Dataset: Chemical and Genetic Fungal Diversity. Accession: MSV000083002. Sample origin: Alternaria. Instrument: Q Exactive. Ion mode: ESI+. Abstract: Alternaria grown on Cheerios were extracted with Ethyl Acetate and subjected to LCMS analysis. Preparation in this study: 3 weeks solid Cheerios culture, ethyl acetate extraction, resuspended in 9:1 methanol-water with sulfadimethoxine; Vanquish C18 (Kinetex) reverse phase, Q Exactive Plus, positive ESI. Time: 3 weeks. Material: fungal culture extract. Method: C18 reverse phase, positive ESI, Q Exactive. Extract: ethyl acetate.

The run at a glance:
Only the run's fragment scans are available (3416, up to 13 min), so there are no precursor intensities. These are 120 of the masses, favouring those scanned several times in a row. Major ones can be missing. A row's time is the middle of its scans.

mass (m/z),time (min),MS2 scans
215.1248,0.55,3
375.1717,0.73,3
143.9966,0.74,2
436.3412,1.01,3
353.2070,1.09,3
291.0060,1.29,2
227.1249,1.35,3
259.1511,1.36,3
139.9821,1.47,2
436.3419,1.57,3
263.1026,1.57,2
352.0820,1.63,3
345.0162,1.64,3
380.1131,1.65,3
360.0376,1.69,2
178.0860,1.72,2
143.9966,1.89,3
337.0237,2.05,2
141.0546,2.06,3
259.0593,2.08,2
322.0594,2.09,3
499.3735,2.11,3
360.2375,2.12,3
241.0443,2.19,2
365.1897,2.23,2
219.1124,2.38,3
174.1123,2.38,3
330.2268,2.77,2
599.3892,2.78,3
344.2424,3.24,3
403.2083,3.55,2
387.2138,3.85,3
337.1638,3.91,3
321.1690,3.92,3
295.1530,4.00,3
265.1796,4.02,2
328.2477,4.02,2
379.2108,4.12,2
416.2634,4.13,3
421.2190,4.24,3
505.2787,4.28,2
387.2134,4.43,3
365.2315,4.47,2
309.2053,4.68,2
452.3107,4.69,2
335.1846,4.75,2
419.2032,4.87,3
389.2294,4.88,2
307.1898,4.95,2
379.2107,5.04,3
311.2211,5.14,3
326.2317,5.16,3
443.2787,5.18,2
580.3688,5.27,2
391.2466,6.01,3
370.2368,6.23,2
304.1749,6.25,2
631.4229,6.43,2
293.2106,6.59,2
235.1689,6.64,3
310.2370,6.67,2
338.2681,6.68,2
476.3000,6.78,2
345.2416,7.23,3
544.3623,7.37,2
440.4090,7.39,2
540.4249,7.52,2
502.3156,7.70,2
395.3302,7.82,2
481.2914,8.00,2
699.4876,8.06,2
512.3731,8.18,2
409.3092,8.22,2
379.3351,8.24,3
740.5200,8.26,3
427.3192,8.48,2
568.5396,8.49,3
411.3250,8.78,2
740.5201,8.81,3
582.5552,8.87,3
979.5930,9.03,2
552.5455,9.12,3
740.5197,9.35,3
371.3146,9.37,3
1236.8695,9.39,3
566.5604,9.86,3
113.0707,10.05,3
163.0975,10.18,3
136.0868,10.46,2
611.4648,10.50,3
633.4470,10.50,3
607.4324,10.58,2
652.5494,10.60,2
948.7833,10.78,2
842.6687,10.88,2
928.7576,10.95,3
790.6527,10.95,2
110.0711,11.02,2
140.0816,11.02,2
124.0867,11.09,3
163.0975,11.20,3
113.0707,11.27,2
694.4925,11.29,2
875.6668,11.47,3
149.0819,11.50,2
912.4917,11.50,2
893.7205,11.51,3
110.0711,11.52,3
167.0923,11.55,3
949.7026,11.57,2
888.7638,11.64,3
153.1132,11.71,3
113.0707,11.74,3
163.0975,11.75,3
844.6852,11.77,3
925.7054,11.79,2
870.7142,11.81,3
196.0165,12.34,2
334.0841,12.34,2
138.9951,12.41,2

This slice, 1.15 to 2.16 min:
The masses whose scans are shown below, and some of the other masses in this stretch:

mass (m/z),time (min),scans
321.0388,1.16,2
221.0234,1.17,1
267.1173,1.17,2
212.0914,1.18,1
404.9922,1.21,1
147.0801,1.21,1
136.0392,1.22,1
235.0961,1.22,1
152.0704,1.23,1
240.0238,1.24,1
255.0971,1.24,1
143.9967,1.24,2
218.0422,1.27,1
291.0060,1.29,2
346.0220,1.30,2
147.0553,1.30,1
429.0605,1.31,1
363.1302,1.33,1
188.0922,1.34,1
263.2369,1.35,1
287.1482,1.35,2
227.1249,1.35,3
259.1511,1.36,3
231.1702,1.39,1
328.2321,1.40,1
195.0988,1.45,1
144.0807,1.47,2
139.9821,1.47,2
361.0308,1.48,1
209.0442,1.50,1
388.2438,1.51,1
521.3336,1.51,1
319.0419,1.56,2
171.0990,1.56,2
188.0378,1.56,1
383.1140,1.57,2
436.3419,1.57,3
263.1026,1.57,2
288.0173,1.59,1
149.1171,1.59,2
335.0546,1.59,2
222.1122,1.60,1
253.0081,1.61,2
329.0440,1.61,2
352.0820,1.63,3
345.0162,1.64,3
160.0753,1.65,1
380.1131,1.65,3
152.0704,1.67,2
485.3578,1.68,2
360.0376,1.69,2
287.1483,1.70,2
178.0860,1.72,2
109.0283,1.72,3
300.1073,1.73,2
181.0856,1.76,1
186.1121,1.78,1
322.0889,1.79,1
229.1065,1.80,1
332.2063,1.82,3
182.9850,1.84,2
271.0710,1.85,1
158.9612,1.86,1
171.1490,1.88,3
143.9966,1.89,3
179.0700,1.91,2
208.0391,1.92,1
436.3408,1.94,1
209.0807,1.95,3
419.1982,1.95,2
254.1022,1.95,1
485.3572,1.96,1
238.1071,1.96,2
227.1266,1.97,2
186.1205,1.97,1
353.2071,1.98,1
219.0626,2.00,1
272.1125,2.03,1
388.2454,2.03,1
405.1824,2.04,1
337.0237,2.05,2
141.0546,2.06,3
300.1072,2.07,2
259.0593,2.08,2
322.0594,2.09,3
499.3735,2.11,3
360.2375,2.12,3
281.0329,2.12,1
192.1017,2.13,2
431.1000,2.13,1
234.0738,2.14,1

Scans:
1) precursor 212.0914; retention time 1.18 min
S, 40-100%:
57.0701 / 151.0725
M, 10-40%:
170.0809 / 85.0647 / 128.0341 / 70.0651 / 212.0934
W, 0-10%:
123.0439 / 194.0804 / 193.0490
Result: The ion is C10H14NO4+.
Annotated peaks:
- 212.0934 C10H14NO4+ precursor
- 194.0804 C10H12NO3+ (H2O lost)
- 170.0809 C8H12NO3+ (C2H2O lost)
- 128.0341 C5H6NO3+ (C5H8O lost)
- 123.0439 C7H7O2+ (C3H7NO2 lost)
- 85.0647 C5H9O+
- 70.0651 C4H8N+
- 57.0701 C4H9+

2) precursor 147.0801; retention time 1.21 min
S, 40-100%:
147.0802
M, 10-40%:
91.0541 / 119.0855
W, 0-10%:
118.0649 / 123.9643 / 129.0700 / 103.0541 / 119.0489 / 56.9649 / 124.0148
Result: The ion is C10H11O+.
Annotated peaks:
- 147.0802 C10H11O+ precursor
- 129.0700 C10H9+ (H2O lost)
- 119.0855 C9H11+ (CO lost)
- 119.0489 C8H7O+ (C2H4 lost)
- 103.0541 C8H7+ (C2H4O lost)
- 91.0541 C7H7+ (C3H4O lost)

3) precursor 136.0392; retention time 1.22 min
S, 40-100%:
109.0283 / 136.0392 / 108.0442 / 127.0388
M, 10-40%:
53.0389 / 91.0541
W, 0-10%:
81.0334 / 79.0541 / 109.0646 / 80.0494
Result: The ion is C7H6NO2+.
Annotated peaks:
- 136.0392 C7H6NO2+ precursor
- 109.0283 C6H5O2+ (HCN lost)
- 108.0442 C6H6NO+ (CO lost)
- 81.0334 C5H5O+ (C2HNO lost)
- 80.0494 C5H6N+ (C2O2 lost)
- 53.0389 C4H5+ (C3HNO2 lost)

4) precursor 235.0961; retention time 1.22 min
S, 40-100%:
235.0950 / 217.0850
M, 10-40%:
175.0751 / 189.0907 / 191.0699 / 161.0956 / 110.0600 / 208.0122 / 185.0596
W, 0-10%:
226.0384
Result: C13H15O4+; most likely C13H14O4 as [M+H]+. No structure assigned.
Annotated peaks:
- 235.0950 C13H15O4+ precursor
- 217.0850 C13H13O3+ (H2O lost)
- 191.0699 C11H11O3+ (C2H4O lost)
- 189.0907 C12H13O2+ (CH2O2 lost)
- 185.0596 C12H9O2+
- 175.0751 C11H11O2+ (C2H4O2 lost)
- 161.0956 C11H13O+ (C2H2O3 lost)

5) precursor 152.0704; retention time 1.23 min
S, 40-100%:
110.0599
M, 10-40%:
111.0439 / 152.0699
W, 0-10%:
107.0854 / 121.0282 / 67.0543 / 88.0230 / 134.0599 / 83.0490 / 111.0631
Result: The ion is C8H10NO2+.
Annotated peaks:
- 152.0699 C8H10NO2+ precursor
- 134.0599 C8H8NO+ (H2O lost)
- 121.0282 C7H5O2+ (CH5N lost)
- 111.0439 C6H7O2+ (C2H3N lost)
- 110.0599 C6H8NO+ (C2H2O lost)
- 83.0490 C5H7O+ (C3H3NO lost)
- 67.0543 C5H7+ (C3H3NO2 lost)

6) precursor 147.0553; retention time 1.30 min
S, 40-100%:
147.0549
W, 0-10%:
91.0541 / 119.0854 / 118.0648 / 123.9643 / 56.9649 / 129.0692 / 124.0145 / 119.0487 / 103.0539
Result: C8H7N2O+; most likely C8H6N2O as [M+H]+. No structure assigned.

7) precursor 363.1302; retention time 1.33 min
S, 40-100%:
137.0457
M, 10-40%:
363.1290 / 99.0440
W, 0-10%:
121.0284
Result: Fragments with one fitting formula: 137.0457 C5H5N4O+, 99.0440 C5H7O2+. No confident formula. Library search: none.

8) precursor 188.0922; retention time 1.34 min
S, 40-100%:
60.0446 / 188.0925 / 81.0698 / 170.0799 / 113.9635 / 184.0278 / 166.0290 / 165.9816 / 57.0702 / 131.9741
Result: Tentative composition C8H14NO4+. This scan alone may not settle the call.

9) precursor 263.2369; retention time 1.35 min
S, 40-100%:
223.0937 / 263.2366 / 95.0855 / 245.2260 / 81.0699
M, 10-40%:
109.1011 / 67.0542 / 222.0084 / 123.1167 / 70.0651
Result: Mass differences fit H2O to 245.2260. Fragments with one fitting formula: 123.1167 C9H15+, 109.1011 C8H13+, 95.0855 C7H11+, 81.0699 C6H9+, 67.0542 C5H7+. No confident formula. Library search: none.

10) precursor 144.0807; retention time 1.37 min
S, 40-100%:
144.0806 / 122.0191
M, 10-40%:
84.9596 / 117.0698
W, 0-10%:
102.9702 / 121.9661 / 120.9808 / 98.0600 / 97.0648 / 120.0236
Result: Tentative composition C10H10N+. This scan alone may not settle the call.

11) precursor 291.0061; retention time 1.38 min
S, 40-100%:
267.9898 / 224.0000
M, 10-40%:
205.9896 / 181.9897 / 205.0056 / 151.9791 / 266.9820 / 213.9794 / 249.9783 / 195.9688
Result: Probably not a sample metabolite as such: iron adduct ion, FeC11H11N2O4+.

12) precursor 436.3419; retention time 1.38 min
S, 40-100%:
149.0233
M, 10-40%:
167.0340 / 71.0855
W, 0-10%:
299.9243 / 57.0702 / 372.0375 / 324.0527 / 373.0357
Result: The ion is C26H46NO4+. This scan alone may not settle the call.
Candidates for C26H42O4 [M+NH4]+, with the chance of each:
- Dinonyl phthalate, CCCCCCCCCOC(=O)c1ccccc1C(=O)OCCCCCCCCC (7%)
- Octyl decyl phthalate, CCCCCCCCCCOC(=O)c1ccccc1C(=O)OCCCCCCCC (3%)
- something else (90%)
Annotated peaks:
- 167.0340 C8H7O4+
- 149.0233 C8H5O3+
- 71.0855 C5H11+
- 57.0702 C4H9+

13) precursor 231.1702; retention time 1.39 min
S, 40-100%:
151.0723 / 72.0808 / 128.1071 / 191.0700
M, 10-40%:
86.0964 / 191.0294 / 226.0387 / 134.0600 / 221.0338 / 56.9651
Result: The ion is C11H23N2O3+.

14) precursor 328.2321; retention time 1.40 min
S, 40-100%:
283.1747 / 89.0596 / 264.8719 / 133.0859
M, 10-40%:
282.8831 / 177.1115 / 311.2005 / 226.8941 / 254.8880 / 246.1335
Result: Tentative composition C14H34NO7+.
Candidates for C14H30O7 [M+NH4]+, with the chance of each:
- CCOCCOCCOCCOCCOCCOCCO (28%)
- CCC(O)COCCOCCOCCOCCOCCO (7%)
- something else (65%)
Annotated peaks:
- 283.1747 C12H27O7+ (C2H7N lost)
- 177.1115 C8H17O4+
- 133.0859 C6H13O3+
- 89.0596 C4H9O2+

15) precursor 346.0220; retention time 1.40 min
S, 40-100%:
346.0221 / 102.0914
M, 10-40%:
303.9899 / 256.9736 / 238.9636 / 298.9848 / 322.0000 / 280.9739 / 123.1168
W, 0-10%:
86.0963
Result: Fragments with one fitting formula: 123.1168 C9H15+, 102.0914 C5H12NO+, 86.0963 C5H12N+. Often a marker: 86.0963 (leucine or isoleucine immonium); isomers are possible. No confident formula. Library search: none.

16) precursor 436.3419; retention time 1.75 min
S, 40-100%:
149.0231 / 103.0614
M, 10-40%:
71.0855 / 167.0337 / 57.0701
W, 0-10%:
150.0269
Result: C26H46NO4+; most likely C26H42O4 as [M+NH4]+. No structure assigned. Class: Benzene and substituted derivatives.
Candidates for C26H42O4 [M+NH4]+, with the chance of each:
- Dinonyl phthalate, CCCCCCCCCOC(=O)c1ccccc1C(=O)OCCCCCCCCC (13%)
- Di(2,6-dimethyl-4-heptyl) phthalate, CC(C)CC(CC(C)C)OC(=O)c1ccccc1C(=O)OC(CC(C)C)CC(C)C (4%)
- something else (83%)
Annotated peaks:
- 167.0337 C8H7O4+
- 149.0231 C8H5O3+
- 71.0855 C5H11+
- 57.0701 C4H9+

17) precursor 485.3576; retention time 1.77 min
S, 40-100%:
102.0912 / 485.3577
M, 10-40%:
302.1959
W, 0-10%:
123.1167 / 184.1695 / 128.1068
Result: [M+H]+ of C26H48N2O6, probably CC1(C)CC(OC(=O)CCC(=O)OC2CC(C)(C)N(CCO)C(C)(C)C2)CC(C)(C)N1CCO. Class: Piperidines.
Candidates for C26H48N2O6 [M+H]+, with the chance of each:
- CC1(C)CC(OC(=O)CCC(=O)OC2CC(C)(C)N(CCO)C(C)(C)C2)CC(C)(C)N1CCO (72%)
- CCON1C(C)(C)CC(OC(=O)CCC(=O)OC2CC(C)(C)N(OCC)C(C)(C)C2)CC1(C)C (4%)
- something else (24%)
Annotated peaks:
- 485.3577 C26H49N2O6+ precursor
- 302.1959 C15H28NO5+
- 184.1695 C11H22NO+
- 128.1068 C7H14NO+
- 123.1167 C9H15+
- 102.0912 C5H12NO+

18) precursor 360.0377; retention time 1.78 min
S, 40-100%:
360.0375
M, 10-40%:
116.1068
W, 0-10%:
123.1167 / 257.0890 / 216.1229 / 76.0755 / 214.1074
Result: Fragments with one fitting formula: 123.1167 C9H15+, 116.1068 C6H14NO+, 76.0755 C3H10NO+. No confident formula. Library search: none.

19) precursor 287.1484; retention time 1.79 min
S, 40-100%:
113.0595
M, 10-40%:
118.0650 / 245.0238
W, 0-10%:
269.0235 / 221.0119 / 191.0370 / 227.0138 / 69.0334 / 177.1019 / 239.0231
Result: Tentatively C=C(C)C(=O)OCCOCCOCCOC(=O)C(=C)C (C14H22O6, [M+H]+).
Candidates for C14H22O6 [M+H]+, with the chance of each:
- C=C(C)C(=O)OCCOCCOCCOC(=O)C(=C)C (62%)
- something else (38%)
Annotated peaks:
- 113.0595 C6H9O2+
- 69.0334 C4H5O+

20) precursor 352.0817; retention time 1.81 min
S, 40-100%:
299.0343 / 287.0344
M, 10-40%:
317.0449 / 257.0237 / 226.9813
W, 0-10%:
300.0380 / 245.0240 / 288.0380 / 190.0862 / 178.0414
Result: Tentatively CC(=O)Nc1ccc(C(O)C(CO)NC(=O)C(Cl)Cl)cc1 (C13H16Cl2N2O4, [M+NH4]+). Class: Benzene and substituted derivatives.
Candidates for C13H16Cl2N2O4 [M+NH4]+, with the chance of each:
- CC(=O)Nc1ccc(C(O)C(CO)NC(=O)C(Cl)Cl)cc1 (66%)
- CC(=O)Nc1cccc(C(O)C(CO)NC(=O)C(Cl)Cl)c1 (in silico) (3%)
- something else (31%)
Annotated peaks:
- 317.0449 C13H15Cl2N2O3+ (H2O + NH3 lost)
- 299.0343 C13H13Cl2N2O2+ (2 H2O + NH3 lost)
- 287.0344 C12H13Cl2N2O2+
- 257.0237 C11H11Cl2N2O+
- 245.0240 C10H11Cl2N2O+
- 190.0862 C11H12NO2+
- 178.0414 C10H9ClN+

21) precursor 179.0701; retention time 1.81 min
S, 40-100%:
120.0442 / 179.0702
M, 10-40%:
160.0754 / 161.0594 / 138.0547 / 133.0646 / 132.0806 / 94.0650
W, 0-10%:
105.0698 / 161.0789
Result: C10H11O3+; most likely C10H10O3 as [M+H]+. No structure assigned. Some main peaks are unassigned, so the spectrum may be mixed.

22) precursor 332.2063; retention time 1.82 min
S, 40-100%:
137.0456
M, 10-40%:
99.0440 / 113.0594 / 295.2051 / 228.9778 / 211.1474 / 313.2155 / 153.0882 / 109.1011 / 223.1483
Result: Tentative composition C16H30NO6+. This scan alone may not settle the call.

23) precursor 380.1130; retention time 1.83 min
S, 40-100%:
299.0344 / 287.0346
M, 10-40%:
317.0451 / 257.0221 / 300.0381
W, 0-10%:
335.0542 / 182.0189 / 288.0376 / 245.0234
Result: Candidate ion formulas, none certain: C16H23NNaO6S+ 0.26. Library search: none.

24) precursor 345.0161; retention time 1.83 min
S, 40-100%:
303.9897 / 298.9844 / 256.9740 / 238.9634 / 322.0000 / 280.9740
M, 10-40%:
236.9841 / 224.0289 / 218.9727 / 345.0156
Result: Likely inorganic or metal-containing ion.

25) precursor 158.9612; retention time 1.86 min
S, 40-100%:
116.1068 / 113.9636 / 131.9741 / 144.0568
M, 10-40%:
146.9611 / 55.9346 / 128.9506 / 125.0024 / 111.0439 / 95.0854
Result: Probably not a sample metabolite as such: iron adduct ion, FeC3H5NO3+.

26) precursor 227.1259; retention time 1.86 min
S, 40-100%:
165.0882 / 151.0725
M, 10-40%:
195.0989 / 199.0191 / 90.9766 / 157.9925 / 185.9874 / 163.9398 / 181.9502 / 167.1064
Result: Mass differences fit CH4O to 195.0989. No confident formula. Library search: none.

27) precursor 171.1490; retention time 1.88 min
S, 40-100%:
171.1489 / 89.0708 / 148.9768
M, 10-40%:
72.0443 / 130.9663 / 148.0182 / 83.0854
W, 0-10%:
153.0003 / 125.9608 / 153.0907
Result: Tentatively 3-Cyclohexyl-1,1-dimethylurea, CN(C)C(=O)NC1CCCCC1 (C9H18N2O, [M+H]+).

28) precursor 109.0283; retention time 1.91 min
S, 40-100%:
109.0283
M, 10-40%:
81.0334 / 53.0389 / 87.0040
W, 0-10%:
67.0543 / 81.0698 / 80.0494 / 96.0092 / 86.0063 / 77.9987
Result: Tentatively 5-Hydroxymethyl-2-furancarboxaldehyde, O=Cc1ccc(CO)o1 (C6H6O3, [M+H-H2O]+).
Candidates, with the chance of each:
- 5-Hydroxymethyl-2-furancarboxaldehyde, O=Cc1ccc(CO)o1 as [M+H-H2O]+ (55%)
- 1,4-benzoquinone, O=C1C=CC(=O)C=C1 as [M+H]+ (4%)
- something else (41%)
Annotated peaks:
- 109.0283 C6H5O2+ precursor
- 81.0334 C5H5O+ (CO lost)
- 53.0389 C4H5+ (C2O2 lost)

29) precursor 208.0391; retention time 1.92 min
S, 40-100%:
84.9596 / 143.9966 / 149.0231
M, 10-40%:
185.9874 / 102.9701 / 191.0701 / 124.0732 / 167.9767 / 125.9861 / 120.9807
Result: No confident formula. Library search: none.

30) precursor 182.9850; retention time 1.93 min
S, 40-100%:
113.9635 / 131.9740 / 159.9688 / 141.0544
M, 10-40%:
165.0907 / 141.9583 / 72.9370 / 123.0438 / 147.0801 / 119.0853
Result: Probably not a sample metabolite as such: iron adduct ion, FeC5H7N2O2+. This scan alone may not settle the call.

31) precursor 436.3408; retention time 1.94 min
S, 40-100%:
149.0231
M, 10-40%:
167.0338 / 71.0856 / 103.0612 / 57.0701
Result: C26H46NO4+; most likely C26H42O4 as [M+NH4]+. No structure assigned. Class: Benzene and substituted derivatives.
Candidates for C26H42O4 [M+NH4]+, with the chance of each:
- Dinonyl phthalate, CCCCCCCCCOC(=O)c1ccccc1C(=O)OCCCCCCCCC (11%)
- Octyl decyl phthalate, CCCCCCCCCCOC(=O)c1ccccc1C(=O)OCCCCCCCC (5%)
- 1-O-heptyl 2-O-undecyl benzene-1,2-dicarboxylate, CCCCCCCCCCCOC(=O)c1ccccc1C(=O)OCCCCCCC (4%)
- bis(2-ethylheptyl) benzene-1,2-dicarboxylate, CCCCCC(CC)COC(=O)c1ccccc1C(=O)OCC(CC)CCCCC (3%)
- something else (77%)
Annotated peaks:
- 167.0338 C8H7O4+
- 149.0231 C8H5O3+
- 71.0856 C5H11+
- 57.0701 C4H9+

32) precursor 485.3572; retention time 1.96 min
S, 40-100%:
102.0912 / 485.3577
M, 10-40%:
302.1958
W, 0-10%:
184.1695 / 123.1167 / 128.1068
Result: [M+H]+ of C26H48N2O6, probably CC1(C)CC(OC(=O)CCC(=O)OC2CC(C)(C)N(CCO)C(C)(C)C2)CC(C)(C)N1CCO. Class: Piperidines.
Candidates for C26H48N2O6 [M+H]+, with the chance of each:
- CC1(C)CC(OC(=O)CCC(=O)OC2CC(C)(C)N(CCO)C(C)(C)C2)CC(C)(C)N1CCO (72%)
- CCON1C(C)(C)CC(OC(=O)CCC(=O)OC2CC(C)(C)N(OCC)C(C)(C)C2)CC1(C)C (4%)
- something else (24%)
Annotated peaks:
- 485.3577 C26H49N2O6+ precursor
- 302.1958 C15H28NO5+
- 184.1695 C11H22NO+
- 128.1068 C7H14NO+
- 123.1167 C9H15+
- 102.0912 C5H12NO+

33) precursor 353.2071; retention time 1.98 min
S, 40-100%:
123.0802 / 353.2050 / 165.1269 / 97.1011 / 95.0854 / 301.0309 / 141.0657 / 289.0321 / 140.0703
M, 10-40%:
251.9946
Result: Tentative composition C18H29N2O5+. This scan alone may not settle the call.
Annotated peaks:
- 353.2050 C18H29N2O5+ precursor
- 165.1269 C11H17O+
- 141.0657 C6H9N2O2+
- 140.0703 C7H10NO2+
- 123.0802 C8H11O+
- 97.1011 C7H13+
- 95.0854 C7H11+

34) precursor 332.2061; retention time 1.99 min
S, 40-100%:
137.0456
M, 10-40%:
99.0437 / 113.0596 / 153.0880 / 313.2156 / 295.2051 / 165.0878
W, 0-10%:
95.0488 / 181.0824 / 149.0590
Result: Tentative composition C16H30NO6+. This scan alone may not settle the call.

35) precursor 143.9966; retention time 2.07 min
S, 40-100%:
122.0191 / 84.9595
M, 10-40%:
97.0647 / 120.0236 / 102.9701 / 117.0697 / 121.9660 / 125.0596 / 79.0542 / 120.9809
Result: No confident formula. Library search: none.

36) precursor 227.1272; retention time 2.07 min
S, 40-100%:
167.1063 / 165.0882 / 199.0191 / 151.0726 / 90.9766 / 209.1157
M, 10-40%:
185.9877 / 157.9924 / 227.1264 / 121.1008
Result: Mass differences fit H2O to 209.1157, C2H4O2 to 167.1063. No confident formula. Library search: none.

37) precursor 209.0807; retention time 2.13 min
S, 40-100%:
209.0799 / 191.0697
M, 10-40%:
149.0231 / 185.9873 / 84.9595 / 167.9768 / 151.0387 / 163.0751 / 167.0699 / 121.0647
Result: Mass differences fit H2O to 191.0697, C2H2O to 167.0699, CH2O2 to 163.0751. Fragments with one fitting formula: 121.0647 C8H9O+. No confident formula. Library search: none.

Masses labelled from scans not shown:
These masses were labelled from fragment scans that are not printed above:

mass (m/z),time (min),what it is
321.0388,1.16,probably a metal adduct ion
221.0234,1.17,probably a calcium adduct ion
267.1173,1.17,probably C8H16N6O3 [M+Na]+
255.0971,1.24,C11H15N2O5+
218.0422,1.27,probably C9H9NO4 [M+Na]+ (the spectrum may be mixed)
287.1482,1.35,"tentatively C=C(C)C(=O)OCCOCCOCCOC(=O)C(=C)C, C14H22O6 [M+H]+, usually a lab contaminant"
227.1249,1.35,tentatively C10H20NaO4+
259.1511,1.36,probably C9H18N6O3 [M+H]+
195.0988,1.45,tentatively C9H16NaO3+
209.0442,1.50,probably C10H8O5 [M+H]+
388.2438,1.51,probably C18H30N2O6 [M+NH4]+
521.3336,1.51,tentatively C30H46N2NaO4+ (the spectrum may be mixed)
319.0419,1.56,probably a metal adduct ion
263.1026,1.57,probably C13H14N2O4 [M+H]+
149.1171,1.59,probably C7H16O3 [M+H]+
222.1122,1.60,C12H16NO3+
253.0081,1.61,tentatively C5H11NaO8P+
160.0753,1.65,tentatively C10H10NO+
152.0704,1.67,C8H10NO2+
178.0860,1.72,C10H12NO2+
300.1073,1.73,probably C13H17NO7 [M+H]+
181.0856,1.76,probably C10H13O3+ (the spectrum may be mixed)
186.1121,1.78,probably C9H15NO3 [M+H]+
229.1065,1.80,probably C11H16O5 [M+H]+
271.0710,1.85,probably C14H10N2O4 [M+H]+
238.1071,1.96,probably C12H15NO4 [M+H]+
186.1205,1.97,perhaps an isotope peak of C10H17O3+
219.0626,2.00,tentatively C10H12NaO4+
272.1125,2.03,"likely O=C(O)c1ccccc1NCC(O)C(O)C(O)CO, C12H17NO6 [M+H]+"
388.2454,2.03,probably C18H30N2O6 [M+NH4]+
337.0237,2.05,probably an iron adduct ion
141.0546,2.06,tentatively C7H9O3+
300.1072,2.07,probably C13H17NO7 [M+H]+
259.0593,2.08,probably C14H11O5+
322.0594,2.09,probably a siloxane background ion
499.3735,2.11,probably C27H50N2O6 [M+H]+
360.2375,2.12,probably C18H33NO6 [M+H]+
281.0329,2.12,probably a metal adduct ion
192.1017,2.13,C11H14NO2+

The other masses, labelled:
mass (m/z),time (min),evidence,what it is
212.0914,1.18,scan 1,C10H14NO4+
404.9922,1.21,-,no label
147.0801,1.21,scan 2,C10H11O+
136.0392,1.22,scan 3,C7H6NO2+
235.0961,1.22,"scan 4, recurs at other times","probably C13H14O4 [M+H]+ (perhaps background, or a peak's tail)"
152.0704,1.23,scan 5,C8H10NO2+
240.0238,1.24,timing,probably [M+2Na-H]+ of the molecule that gives 218.0422 (C9H9NO4)
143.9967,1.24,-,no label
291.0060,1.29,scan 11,probably an iron adduct ion
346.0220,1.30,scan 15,no label
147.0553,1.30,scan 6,probably C8H6N2O [M+H]+
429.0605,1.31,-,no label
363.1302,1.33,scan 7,no label
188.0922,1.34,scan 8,tentatively C8H14NO4+
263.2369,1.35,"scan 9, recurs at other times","no label (perhaps background, or a peak's tail)"
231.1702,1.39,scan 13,probably C11H23N2O3+
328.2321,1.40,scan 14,tentatively C14H34NO7+
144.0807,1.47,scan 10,tentatively C10H10N+
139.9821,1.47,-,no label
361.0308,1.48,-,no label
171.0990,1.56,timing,probably [M+Na]+ of the molecule that gives 149.1171 (C7H16O3)
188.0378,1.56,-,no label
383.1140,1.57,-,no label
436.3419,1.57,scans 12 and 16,probably C26H42O4 [M+NH4]+
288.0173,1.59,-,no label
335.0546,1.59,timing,probably [M+H]+ of the molecule that gives 352.0820 (tentatively CC(=O)Nc1ccc(C(O)C(CO)NC(=O)C(Cl)Cl)cc1)
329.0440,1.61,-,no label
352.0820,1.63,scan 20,"tentatively CC(=O)Nc1ccc(C(O)C(CO)NC(=O)C(Cl)Cl)cc1, C13H16Cl2N2O4 [M+NH4]+"
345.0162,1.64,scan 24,probably an inorganic or metal-containing ion
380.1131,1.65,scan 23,no label
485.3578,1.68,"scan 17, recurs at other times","likely CC1(C)CC(OC(=O)CCC(=O)OC2CC(C)(C)N(CCO)C(C)(C)C2)CC(C)(C)N1CCO, C26H48N2O6 [M+H]+, usually a lab contaminant (perhaps background, or a peak's tail)"
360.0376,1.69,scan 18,no label
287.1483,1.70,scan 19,"tentatively C=C(C)C(=O)OCCOCCOCCOC(=O)C(=C)C, C14H22O6 [M+H]+, usually a lab contaminant"
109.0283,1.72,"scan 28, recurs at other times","tentatively 5-Hydroxymethyl-2-furancarboxaldehyde, C6H6O3 [M+H-H2O]+ (perhaps background, or a peak's tail)"
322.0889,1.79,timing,probably [M+Na]+ of the molecule that gives 300.1073 (C13H17NO7)
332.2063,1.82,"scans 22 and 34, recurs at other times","tentatively C16H30NO6+ (perhaps background, or a peak's tail)"
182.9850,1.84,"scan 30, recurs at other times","probably an iron adduct ion (perhaps background, or a peak's tail)"
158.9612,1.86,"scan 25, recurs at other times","probably an iron adduct ion (perhaps background, or a peak's tail)"
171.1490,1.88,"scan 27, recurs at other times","tentatively 3-Cyclohexyl-1,1-dimethylurea, C9H18N2O [M+H]+ (perhaps background, or a peak's tail)"
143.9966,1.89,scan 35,no label
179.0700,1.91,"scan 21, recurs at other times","probably C10H10O3 [M+H]+ (the spectrum may be mixed) (perhaps background, or a peak's tail)"
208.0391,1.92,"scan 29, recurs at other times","no label (perhaps background, or a peak's tail)"
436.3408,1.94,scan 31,probably C26H42O4 [M+NH4]+
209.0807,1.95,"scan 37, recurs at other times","no label (perhaps background, or a peak's tail)"
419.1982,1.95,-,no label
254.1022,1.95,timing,probably [M+H-H2O]+ of the molecule that gives 272.1125 (likely O=C(O)c1ccccc1NCC(O)C(O)C(O)CO)
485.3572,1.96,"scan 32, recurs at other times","likely CC1(C)CC(OC(=O)CCC(=O)OC2CC(C)(C)N(CCO)C(C)(C)C2)CC(C)(C)N1CCO, C26H48N2O6 [M+H]+, usually a lab contaminant (perhaps background, or a peak's tail)"
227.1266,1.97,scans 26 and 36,no label
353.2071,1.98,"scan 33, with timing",probably [M+H-H2O]+ of the molecule that gives 388.2454 (C18H30N2O6)
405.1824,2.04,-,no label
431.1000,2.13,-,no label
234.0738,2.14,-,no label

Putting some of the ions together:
- At 1.27 min, 2 masses probably come from one molecule, C9H9NO4: 218.0422 [M+Na]+ and 240.0238 [M+2Na-H]+.
- At 1.59 min, 2 masses probably come from one molecule, C7H16O3: 149.1171 [M+H]+ and 171.0990 [M+Na]+.
- At 1.63 min, 2 masses probably come from one molecule, tentatively CC(=O)Nc1ccc(C(O)C(CO)NC(=O)C(Cl)Cl)cc1 (C13H16Cl2N2O4): 352.0820 [M+NH4]+ and 335.0546 [M+H]+.
- At 1.73 min, 2 masses probably come from one molecule, C13H17NO7: 300.1073 [M+H]+ and 322.0889 [M+Na]+.
- At 2.03 min, 2 masses probably come from one molecule, likely O=C(O)c1ccccc1NCC(O)C(O)C(O)CO (C12H17NO6): 272.1125 [M+H]+ and 254.1022 [M+H-H2O]+.
- At 2.03 min, 2 masses probably come from one molecule, C18H30N2O6: 388.2454 [M+NH4]+ and 353.2071 [M+H-H2O]+.